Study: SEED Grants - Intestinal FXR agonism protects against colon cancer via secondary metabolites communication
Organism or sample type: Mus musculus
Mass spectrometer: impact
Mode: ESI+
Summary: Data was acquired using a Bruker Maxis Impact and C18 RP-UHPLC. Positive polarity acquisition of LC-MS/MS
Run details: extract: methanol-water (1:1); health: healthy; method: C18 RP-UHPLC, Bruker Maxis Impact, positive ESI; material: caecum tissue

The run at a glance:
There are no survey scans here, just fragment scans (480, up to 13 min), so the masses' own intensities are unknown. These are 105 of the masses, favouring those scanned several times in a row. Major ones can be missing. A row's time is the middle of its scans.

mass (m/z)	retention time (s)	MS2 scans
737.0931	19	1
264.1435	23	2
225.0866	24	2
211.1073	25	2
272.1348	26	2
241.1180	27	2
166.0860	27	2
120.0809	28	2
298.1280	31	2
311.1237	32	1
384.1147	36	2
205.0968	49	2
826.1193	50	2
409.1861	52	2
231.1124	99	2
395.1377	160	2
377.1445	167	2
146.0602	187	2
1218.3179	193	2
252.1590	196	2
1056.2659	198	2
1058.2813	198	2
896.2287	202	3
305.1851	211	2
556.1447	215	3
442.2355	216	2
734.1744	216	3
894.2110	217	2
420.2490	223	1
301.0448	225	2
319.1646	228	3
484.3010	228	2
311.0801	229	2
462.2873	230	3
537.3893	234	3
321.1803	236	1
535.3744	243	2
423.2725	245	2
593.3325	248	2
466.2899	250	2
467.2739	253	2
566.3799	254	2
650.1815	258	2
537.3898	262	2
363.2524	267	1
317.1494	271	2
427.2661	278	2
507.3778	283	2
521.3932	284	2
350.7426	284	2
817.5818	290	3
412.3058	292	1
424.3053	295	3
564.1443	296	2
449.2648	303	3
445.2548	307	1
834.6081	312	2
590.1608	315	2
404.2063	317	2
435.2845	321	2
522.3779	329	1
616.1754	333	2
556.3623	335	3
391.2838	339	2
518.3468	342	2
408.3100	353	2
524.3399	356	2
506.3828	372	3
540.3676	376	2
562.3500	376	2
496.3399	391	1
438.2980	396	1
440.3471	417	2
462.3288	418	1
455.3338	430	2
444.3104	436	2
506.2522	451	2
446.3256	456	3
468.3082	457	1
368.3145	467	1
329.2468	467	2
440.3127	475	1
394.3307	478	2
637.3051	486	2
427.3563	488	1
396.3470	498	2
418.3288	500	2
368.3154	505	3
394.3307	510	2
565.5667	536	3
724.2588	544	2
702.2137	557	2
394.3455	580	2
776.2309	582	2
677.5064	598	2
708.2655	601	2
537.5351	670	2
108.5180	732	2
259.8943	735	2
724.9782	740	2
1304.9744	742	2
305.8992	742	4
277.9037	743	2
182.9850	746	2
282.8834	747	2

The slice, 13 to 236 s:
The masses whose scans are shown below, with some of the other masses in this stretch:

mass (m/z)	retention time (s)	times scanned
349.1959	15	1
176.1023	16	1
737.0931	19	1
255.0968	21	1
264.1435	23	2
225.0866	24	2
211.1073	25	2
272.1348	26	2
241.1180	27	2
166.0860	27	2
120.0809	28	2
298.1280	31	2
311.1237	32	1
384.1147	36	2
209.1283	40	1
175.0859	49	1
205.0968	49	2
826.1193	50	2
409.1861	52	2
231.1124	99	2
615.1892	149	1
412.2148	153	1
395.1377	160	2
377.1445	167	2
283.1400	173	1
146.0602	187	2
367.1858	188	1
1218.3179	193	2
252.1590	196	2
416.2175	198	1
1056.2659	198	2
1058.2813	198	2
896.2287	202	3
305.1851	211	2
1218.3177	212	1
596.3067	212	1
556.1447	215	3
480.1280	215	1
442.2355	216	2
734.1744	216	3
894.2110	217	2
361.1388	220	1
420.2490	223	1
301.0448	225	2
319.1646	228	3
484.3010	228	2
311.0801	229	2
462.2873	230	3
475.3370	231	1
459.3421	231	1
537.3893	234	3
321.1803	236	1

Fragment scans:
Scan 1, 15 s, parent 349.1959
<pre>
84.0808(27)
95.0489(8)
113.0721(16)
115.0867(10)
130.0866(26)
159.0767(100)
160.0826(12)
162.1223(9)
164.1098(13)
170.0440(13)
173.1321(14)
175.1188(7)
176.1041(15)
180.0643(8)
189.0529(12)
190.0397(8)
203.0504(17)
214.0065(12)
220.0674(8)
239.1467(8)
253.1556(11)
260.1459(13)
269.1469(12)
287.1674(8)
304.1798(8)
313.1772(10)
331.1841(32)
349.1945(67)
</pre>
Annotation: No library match. No confident formula. By mass alone: 173.1321 C13H17+, 130.0866 C6H12NO2+, 115.0867 C5H11N2O+, 84.0808 C5H10N+. Often a marker: 84.0808 (lysine or pipecolate immonium); isomers are possible.

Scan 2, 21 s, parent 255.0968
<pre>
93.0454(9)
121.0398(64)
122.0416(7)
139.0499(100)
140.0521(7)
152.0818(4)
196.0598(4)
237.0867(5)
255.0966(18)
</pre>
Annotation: The ion is C11H15N2O5+.
Fragment ions:
  m/z 93.0454 C5H5N2+
  m/z 121.0398 C6H5N2O+
  m/z 139.0499 C6H7N2O2+
  m/z 196.0598 C9H10NO4+ (loss of C2H5NO)
  m/z 237.0867 C11H13N2O4+ (loss of H2O)
  m/z 255.0966 precursor

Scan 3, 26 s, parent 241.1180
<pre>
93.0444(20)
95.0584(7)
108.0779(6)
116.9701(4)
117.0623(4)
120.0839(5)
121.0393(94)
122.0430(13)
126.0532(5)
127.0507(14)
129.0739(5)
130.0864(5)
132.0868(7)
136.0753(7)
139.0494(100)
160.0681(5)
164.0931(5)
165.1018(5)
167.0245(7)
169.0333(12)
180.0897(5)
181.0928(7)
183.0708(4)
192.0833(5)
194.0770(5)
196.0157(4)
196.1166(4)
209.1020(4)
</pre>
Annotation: Likely formula C11H16N2O4 ([M+H]+, ion C11H17N2O4+).
Fragment ions:
  m/z 93.0444 C5H5N2+
  m/z 121.0393 C6H5N2O+
  m/z 127.0507 C5H7N2O2+
  m/z 130.0864 C6H12NO2+
  m/z 136.0753 C8H10NO+
  m/z 139.0494 C6H7N2O2+
  m/z 165.1018 C9H13N2O+ (loss of C2H4O3)

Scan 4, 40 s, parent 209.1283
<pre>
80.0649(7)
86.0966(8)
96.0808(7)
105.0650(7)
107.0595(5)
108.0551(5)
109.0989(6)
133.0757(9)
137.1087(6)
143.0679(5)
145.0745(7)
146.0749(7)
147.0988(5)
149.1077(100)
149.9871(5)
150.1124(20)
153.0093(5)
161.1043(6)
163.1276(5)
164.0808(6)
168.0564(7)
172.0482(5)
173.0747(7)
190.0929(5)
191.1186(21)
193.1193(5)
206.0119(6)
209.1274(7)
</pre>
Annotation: The ion is C11H17N2O2+.
Fragment ions:
  m/z 86.0966 C5H12N+
  m/z 96.0808 C6H10N+
  m/z 105.0650 C3H9N2O2+
  m/z 107.0595 C6H7N2+
  m/z 133.0757 C8H9N2+ (loss of C3H8O2)
  m/z 149.1077 C9H13N2+ (loss of C2H4O2)
  m/z 191.1186 C11H15N2O+ (loss of H2O)
  m/z 209.1274 precursor

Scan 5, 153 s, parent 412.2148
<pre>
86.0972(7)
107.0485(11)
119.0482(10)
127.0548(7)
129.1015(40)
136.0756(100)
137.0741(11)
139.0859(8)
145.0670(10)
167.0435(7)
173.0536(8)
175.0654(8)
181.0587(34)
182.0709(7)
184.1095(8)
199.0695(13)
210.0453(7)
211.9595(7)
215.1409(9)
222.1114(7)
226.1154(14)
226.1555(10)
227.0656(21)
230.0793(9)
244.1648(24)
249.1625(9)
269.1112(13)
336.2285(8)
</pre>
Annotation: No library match. No confident formula. By mass alone: 136.0756 C8H10NO+, 127.0548 C10H7+. Often a marker: 136.0756 (tyrosine immonium); isomers are possible.

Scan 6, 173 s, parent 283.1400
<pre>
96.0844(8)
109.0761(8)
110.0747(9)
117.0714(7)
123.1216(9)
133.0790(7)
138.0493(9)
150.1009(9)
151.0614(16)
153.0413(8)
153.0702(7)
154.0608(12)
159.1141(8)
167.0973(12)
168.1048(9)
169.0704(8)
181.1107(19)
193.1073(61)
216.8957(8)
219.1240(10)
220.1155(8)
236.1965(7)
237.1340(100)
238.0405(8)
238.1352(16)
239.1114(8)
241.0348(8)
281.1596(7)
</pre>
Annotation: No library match. Tentative formulas, best first: C12H19N4O4+, score 0.41. Precursor loses CH2O2 to 237.1340, CH2O2 + H2O to 219.1240. By mass alone: 154.0608 C6H8N3O2+, 151.0614 C6H7N4O+, 109.0761 C6H9N2+.

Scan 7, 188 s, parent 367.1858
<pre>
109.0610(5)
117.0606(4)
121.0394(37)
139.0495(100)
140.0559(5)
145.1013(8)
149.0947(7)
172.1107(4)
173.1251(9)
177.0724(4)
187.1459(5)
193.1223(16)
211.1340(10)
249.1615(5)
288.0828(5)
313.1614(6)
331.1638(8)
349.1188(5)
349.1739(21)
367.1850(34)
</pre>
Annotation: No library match. Tentative formulas, best first: C18H27N2O6+, score 0.91. Top candidate: [M+H]+ of C18H26N2O6. Under C18H27N2O6+: fragments: 349.1739 C18H25N2O5+, 331.1638 C18H23N2O4+, 193.1223 C12H17O2+, 145.1013 C11H13+, 140.0559 C3H10NO5+, 139.0495 C6H7N2O2+, 121.0394 C6H5N2O+, 109.0610 C2H9N2O3+.

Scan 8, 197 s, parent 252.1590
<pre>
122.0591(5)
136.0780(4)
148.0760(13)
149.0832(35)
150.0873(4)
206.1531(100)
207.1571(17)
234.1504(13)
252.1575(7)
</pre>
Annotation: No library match. Tentative formulas, best first: C14H22NO3+, score 0.95. Top candidate: [M+H]+ of C14H21NO3. Under C14H22NO3+: fragment formulas: 206.1531 C13H20NO+, 148.0760 C9H10NO+, 122.0591 C7H8NO+. Precursor loses CH2O2 to 206.1531.

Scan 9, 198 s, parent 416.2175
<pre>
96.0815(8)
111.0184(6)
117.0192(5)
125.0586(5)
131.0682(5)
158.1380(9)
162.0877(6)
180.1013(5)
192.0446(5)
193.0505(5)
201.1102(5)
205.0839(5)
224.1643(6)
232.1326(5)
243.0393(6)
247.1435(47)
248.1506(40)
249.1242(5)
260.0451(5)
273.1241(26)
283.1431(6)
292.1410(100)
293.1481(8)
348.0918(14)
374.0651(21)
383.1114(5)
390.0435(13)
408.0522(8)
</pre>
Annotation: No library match. Tentative formulas, best first: C22H30N3O5+, score 0.44. By mass alone: 111.0184 C4H3N2O2+.

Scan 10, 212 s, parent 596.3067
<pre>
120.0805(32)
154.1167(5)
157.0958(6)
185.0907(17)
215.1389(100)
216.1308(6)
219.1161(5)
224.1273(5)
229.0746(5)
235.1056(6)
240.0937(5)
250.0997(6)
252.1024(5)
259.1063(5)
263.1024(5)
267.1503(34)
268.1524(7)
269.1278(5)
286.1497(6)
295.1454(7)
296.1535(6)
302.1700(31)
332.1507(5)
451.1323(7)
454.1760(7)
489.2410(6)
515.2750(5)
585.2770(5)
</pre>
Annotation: Tentative composition C31H42N5O7+.
Fragment ions:
  m/z 120.0805 C8H10N+
  m/z 185.0907 C6H11N5O2+•
  m/z 215.1389 C10H19N2O3+
  m/z 219.1161 C17H15+
  m/z 224.1273 C12H18NO3+
  m/z 240.0937 C5H14N5O6+
  m/z 252.1024 C16H14NO2+
  m/z 263.1024 C13H15N2O4+
  m/z 269.1278 C16H17N2O2+
  m/z 286.1497 C11H20N5O4+
  m/z 302.1700 C13H24N3O5+
  m/z 332.1507 C19H18N5O+
  m/z 515.2750 C28H39N2O7+ (loss of C3H3N3)

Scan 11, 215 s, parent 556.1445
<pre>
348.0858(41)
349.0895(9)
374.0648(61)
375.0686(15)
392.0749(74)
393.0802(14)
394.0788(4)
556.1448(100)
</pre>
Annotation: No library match. Tentative formulas, best first: C22H31NNaO12S+, score 0.08.

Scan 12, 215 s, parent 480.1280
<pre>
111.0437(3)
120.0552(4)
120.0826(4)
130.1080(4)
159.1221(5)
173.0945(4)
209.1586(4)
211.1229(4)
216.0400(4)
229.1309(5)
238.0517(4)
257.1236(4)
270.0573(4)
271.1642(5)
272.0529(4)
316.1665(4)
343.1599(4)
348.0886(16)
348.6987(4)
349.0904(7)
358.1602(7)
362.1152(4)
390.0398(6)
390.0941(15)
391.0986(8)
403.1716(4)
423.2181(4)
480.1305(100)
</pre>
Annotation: Tentative composition C25H22NO9+. This scan alone may not settle the call.

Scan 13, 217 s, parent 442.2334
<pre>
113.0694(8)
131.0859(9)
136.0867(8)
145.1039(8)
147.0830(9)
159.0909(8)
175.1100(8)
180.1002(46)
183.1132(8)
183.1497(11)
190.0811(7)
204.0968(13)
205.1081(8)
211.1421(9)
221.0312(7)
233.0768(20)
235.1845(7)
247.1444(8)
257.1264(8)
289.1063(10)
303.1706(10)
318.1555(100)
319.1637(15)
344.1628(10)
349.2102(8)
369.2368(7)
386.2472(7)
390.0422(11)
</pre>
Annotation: The ion is C24H32N3O5+. This scan alone may not settle the call.
Structure candidates for C24H31N3O5 [M+H]+, most likely first:
  Phe-Tyr-Leu, CC(C)CC(NC(=O)C(Cc1ccc(O)cc1)NC(=O)C(N)Cc1ccccc1)C(=O)O 13%
  Tyr-Phe-Leu, CC(C)CC(NC(=O)C(Cc1ccccc1)NC(=O)C(N)Cc1ccc(O)cc1)C(=O)O 12%
  Tyr-Phe-Ile, CCC(C)C(NC(=O)C(Cc1ccccc1)NC(=O)C(N)Cc1ccc(O)cc1)C(=O)O 6%
  Phe-Tyr-Ile, CCC(C)C(NC(=O)C(Cc1ccc(O)cc1)NC(=O)C(N)Cc1ccccc1)C(=O)O 6%
  Phe-Leu-Tyr, CC(C)CC(NC(=O)C(N)Cc1ccccc1)C(=O)NC(Cc1ccc(O)cc1)C(=O)O 5%
  other 58%
Fragment ions:
  m/z 131.0859 C10H11+
  m/z 136.0867 C7H10N3+
  m/z 159.0909 C10H11N2+
  m/z 183.1132 C9H15N2O2+
  m/z 183.1497 C10H19N2O+
  m/z 190.0811 C6H12N3O4+
  m/z 204.0968 C7H14N3O4+
  m/z 247.1444 C14H19N2O2+
  m/z 289.1063 C16H17O5+
  m/z 303.1706 C17H23N2O3+
  m/z 318.1555 C17H22N2O4+•
  m/z 319.1637 C17H23N2O4+
  m/z 344.1628 C23H22NO2+
  m/z 349.2102 C19H29N2O4+ (loss of C5H3NO)

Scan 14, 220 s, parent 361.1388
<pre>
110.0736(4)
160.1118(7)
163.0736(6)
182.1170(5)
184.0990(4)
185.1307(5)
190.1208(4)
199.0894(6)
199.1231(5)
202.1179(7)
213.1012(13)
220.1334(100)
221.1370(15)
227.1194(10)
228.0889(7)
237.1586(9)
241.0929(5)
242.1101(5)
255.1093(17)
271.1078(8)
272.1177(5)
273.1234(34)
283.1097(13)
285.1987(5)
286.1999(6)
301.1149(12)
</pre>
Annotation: Likely formula C18H20N2O6 ([M+H]+, ion C18H21N2O6+). This scan alone may not settle the call.
Fragment ions:
  m/z 160.1118 C11H14N+
  m/z 182.1170 C10H16NO2+
  m/z 199.1231 C13H15N2+
  m/z 213.1012 C13H13N2O+
  m/z 220.1334 C13H18NO2+
  m/z 255.1093 C12H17NO5+•
  m/z 271.1078 C15H15N2O3+ (loss of C3H6O3)
  m/z 273.1234 C15H17N2O3+ (loss of C3H4O3)

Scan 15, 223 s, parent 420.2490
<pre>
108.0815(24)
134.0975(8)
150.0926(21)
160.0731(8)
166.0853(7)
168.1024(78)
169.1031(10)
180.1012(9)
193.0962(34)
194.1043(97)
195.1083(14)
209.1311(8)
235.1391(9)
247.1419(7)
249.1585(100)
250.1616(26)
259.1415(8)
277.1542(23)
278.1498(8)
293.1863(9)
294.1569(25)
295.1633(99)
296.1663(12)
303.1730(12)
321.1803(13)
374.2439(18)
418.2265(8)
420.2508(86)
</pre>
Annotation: Tentative composition C22H34N3O5+.
Fragment ions:
  m/z 108.0815 C7H10N+
  m/z 166.0853 C9H12NO2+
  m/z 168.1024 C9H14NO2+
  m/z 180.1012 C10H14NO2+
  m/z 193.0962 C10H13N2O2+
  m/z 194.1043 C10H14N2O2+•
  m/z 249.1585 C14H21N2O2+
  m/z 277.1542 C15H21N2O3+
  m/z 278.1498 C14H20N3O3+
  m/z 293.1863 C16H25N2O3+
  m/z 294.1569 C15H22N2O4+•
  m/z 303.1730 C20H21N3+•
  m/z 321.1803 C17H25N2O4+ (loss of C5H9NO)
  m/z 374.2439 C21H32N3O3+ (loss of CH2O2)
  m/z 420.2508 precursor

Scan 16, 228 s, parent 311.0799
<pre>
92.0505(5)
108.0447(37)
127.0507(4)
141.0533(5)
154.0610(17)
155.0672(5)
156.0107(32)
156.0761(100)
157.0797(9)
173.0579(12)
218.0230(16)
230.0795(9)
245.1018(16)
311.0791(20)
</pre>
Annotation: Likely Sulfadimethoxine, COc1cc(NS(=O)(=O)c2ccc(N)cc2)nc(OC)n1 (C12H14N4O4S, [M+H]+).
Structure candidates for C12H14N4O4S [M+H]+, most likely first:
  Sulfadimethoxine, COc1cc(NS(=O)(=O)c2ccc(N)cc2)nc(OC)n1 79%
  sulphamoprine, COc1cc(OC)nc(NS(=O)(=O)c2ccc(N)cc2)n1 9%
  Sulfadoxine, COc1ncnc(NS(=O)(=O)c2ccc(N)cc2)c1OC 5%
  other 7%
Fragment ions:
  m/z 108.0447 C6H6NO+
  m/z 127.0507 C5H7N2O2+
  m/z 154.0610 C6H8N3O2+
  m/z 156.0107 C6H6NO2S+
  m/z 156.0761 C6H10N3O2+
  m/z 173.0579 C9H7N3O+•
  m/z 218.0230 C6H8N3O4S+ (loss of C6H7N)
  m/z 311.0791 precursor

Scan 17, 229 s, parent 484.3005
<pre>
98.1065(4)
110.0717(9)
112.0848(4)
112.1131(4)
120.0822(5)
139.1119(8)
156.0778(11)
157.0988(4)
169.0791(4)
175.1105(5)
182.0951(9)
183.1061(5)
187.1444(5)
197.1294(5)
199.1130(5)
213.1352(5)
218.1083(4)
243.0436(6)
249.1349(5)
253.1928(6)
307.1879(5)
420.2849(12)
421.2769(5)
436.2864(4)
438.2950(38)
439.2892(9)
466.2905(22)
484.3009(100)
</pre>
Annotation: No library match. No confident formula. Precursor loses H2O to 466.2905, CH2O2 to 438.2950, CH2O2 + H2O to 420.2849. By mass alone: 139.1119 C9H15O+.

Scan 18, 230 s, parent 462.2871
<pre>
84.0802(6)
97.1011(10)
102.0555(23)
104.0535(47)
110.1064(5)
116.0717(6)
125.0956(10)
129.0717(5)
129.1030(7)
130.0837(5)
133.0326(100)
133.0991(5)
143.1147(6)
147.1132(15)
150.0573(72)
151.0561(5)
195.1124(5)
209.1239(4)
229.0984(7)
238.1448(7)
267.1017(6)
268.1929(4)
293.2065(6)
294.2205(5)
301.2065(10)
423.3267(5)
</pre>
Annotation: Tentative composition C23H44NO6S+. This scan alone may not settle the call.
Fragment ions:
  m/z 84.0802 C5H10N+
  m/z 97.1011 C7H13+
  m/z 102.0555 C4H8NO2+
  m/z 104.0535 C4H10NS+
  m/z 125.0956 C8H13O+
  m/z 133.0326 C5H9O2S+
  m/z 150.0573 C5H12NO2S+
  m/z 294.2205 C21H28N+

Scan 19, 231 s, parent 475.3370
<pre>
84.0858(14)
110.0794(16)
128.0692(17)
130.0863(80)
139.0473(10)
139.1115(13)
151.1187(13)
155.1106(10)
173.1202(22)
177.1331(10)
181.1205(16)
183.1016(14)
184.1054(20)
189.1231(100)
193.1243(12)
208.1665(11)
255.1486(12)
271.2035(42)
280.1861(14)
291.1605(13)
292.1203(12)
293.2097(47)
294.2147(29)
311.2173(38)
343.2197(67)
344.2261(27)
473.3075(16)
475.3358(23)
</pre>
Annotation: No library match. No confident formula. By mass alone: 139.1115 C9H15O+, 130.0863 C6H12NO2+.

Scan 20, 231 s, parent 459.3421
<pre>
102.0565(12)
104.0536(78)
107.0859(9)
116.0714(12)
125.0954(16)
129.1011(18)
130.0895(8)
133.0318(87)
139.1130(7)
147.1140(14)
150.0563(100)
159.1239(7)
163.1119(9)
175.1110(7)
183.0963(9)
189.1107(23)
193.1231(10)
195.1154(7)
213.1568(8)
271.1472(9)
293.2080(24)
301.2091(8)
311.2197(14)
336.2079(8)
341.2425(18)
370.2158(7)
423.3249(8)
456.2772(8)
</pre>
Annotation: Tentative composition C24H47N2O6+. This scan alone may not settle the call.

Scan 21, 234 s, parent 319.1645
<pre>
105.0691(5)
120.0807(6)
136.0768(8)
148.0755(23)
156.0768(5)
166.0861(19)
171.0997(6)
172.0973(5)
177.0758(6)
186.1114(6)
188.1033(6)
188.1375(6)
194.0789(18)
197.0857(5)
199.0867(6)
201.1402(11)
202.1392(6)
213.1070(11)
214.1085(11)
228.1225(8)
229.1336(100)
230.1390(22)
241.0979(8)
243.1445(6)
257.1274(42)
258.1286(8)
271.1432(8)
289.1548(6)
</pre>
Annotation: Likely formula C17H22N2O4 ([M+H]+, ion C17H23N2O4+).
Fragment ions:
  m/z 105.0691 C8H9+
  m/z 120.0807 C8H10N+
  m/z 148.0755 C9H10NO+
  m/z 166.0861 C9H12NO2+
  m/z 172.0973 C8H14NO3+
  m/z 186.1114 C9H16NO3+
  m/z 199.0867 C12H11N2O+
  m/z 228.1225 C11H18NO4+ (loss of C6H5N)
  m/z 229.1336 C14H17N2O+ (loss of C3H6O3)
  m/z 241.0979 C14H13N2O2+
  m/z 257.1274 C15H17N2O2+ (loss of C2H6O2)
  m/z 271.1432 C16H19N2O2+ (loss of CH4O2)
  m/z 289.1548 C16H21N2O3+ (loss of CH2O)

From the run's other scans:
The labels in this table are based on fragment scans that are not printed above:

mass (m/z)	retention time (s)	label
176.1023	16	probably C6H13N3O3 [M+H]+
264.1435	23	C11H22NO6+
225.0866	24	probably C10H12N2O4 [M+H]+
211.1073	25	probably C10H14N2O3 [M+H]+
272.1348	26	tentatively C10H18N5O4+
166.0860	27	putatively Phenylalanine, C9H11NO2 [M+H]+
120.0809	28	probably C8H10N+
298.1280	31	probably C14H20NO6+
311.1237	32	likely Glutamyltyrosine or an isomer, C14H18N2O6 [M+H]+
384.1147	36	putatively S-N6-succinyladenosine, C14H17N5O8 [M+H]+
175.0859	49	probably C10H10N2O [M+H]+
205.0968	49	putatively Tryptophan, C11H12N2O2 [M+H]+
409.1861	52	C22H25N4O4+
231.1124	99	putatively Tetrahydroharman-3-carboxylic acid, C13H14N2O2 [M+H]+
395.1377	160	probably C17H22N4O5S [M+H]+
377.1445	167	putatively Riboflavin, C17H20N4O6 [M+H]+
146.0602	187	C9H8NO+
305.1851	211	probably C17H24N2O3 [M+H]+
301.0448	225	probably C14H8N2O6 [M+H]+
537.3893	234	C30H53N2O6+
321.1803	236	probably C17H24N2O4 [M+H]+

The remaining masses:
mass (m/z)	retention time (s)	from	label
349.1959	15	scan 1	unknown
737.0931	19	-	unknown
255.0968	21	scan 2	C11H15N2O5+
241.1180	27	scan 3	probably C11H16N2O4 [M+H]+
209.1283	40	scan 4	C11H17N2O2+
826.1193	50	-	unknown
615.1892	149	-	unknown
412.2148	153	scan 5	unknown
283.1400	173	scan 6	unknown
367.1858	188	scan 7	unknown
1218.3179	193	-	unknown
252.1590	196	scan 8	unknown
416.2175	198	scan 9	unknown
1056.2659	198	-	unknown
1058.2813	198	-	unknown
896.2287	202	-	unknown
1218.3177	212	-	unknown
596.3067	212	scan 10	tentatively C31H42N5O7+
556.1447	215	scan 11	unknown
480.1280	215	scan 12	tentatively C25H22NO9+
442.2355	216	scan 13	probably C24H32N3O5+
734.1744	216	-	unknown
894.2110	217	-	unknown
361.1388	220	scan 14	probably C18H20N2O6 [M+H]+
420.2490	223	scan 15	tentatively C22H34N3O5+
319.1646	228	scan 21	probably C17H22N2O4 [M+H]+
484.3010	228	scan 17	unknown
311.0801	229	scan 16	likely Sulfadimethoxine, C12H14N4O4S [M+H]+, often an added standard
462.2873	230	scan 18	tentatively C23H44NO6S+
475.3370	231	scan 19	unknown
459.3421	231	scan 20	tentatively C24H47N2O6+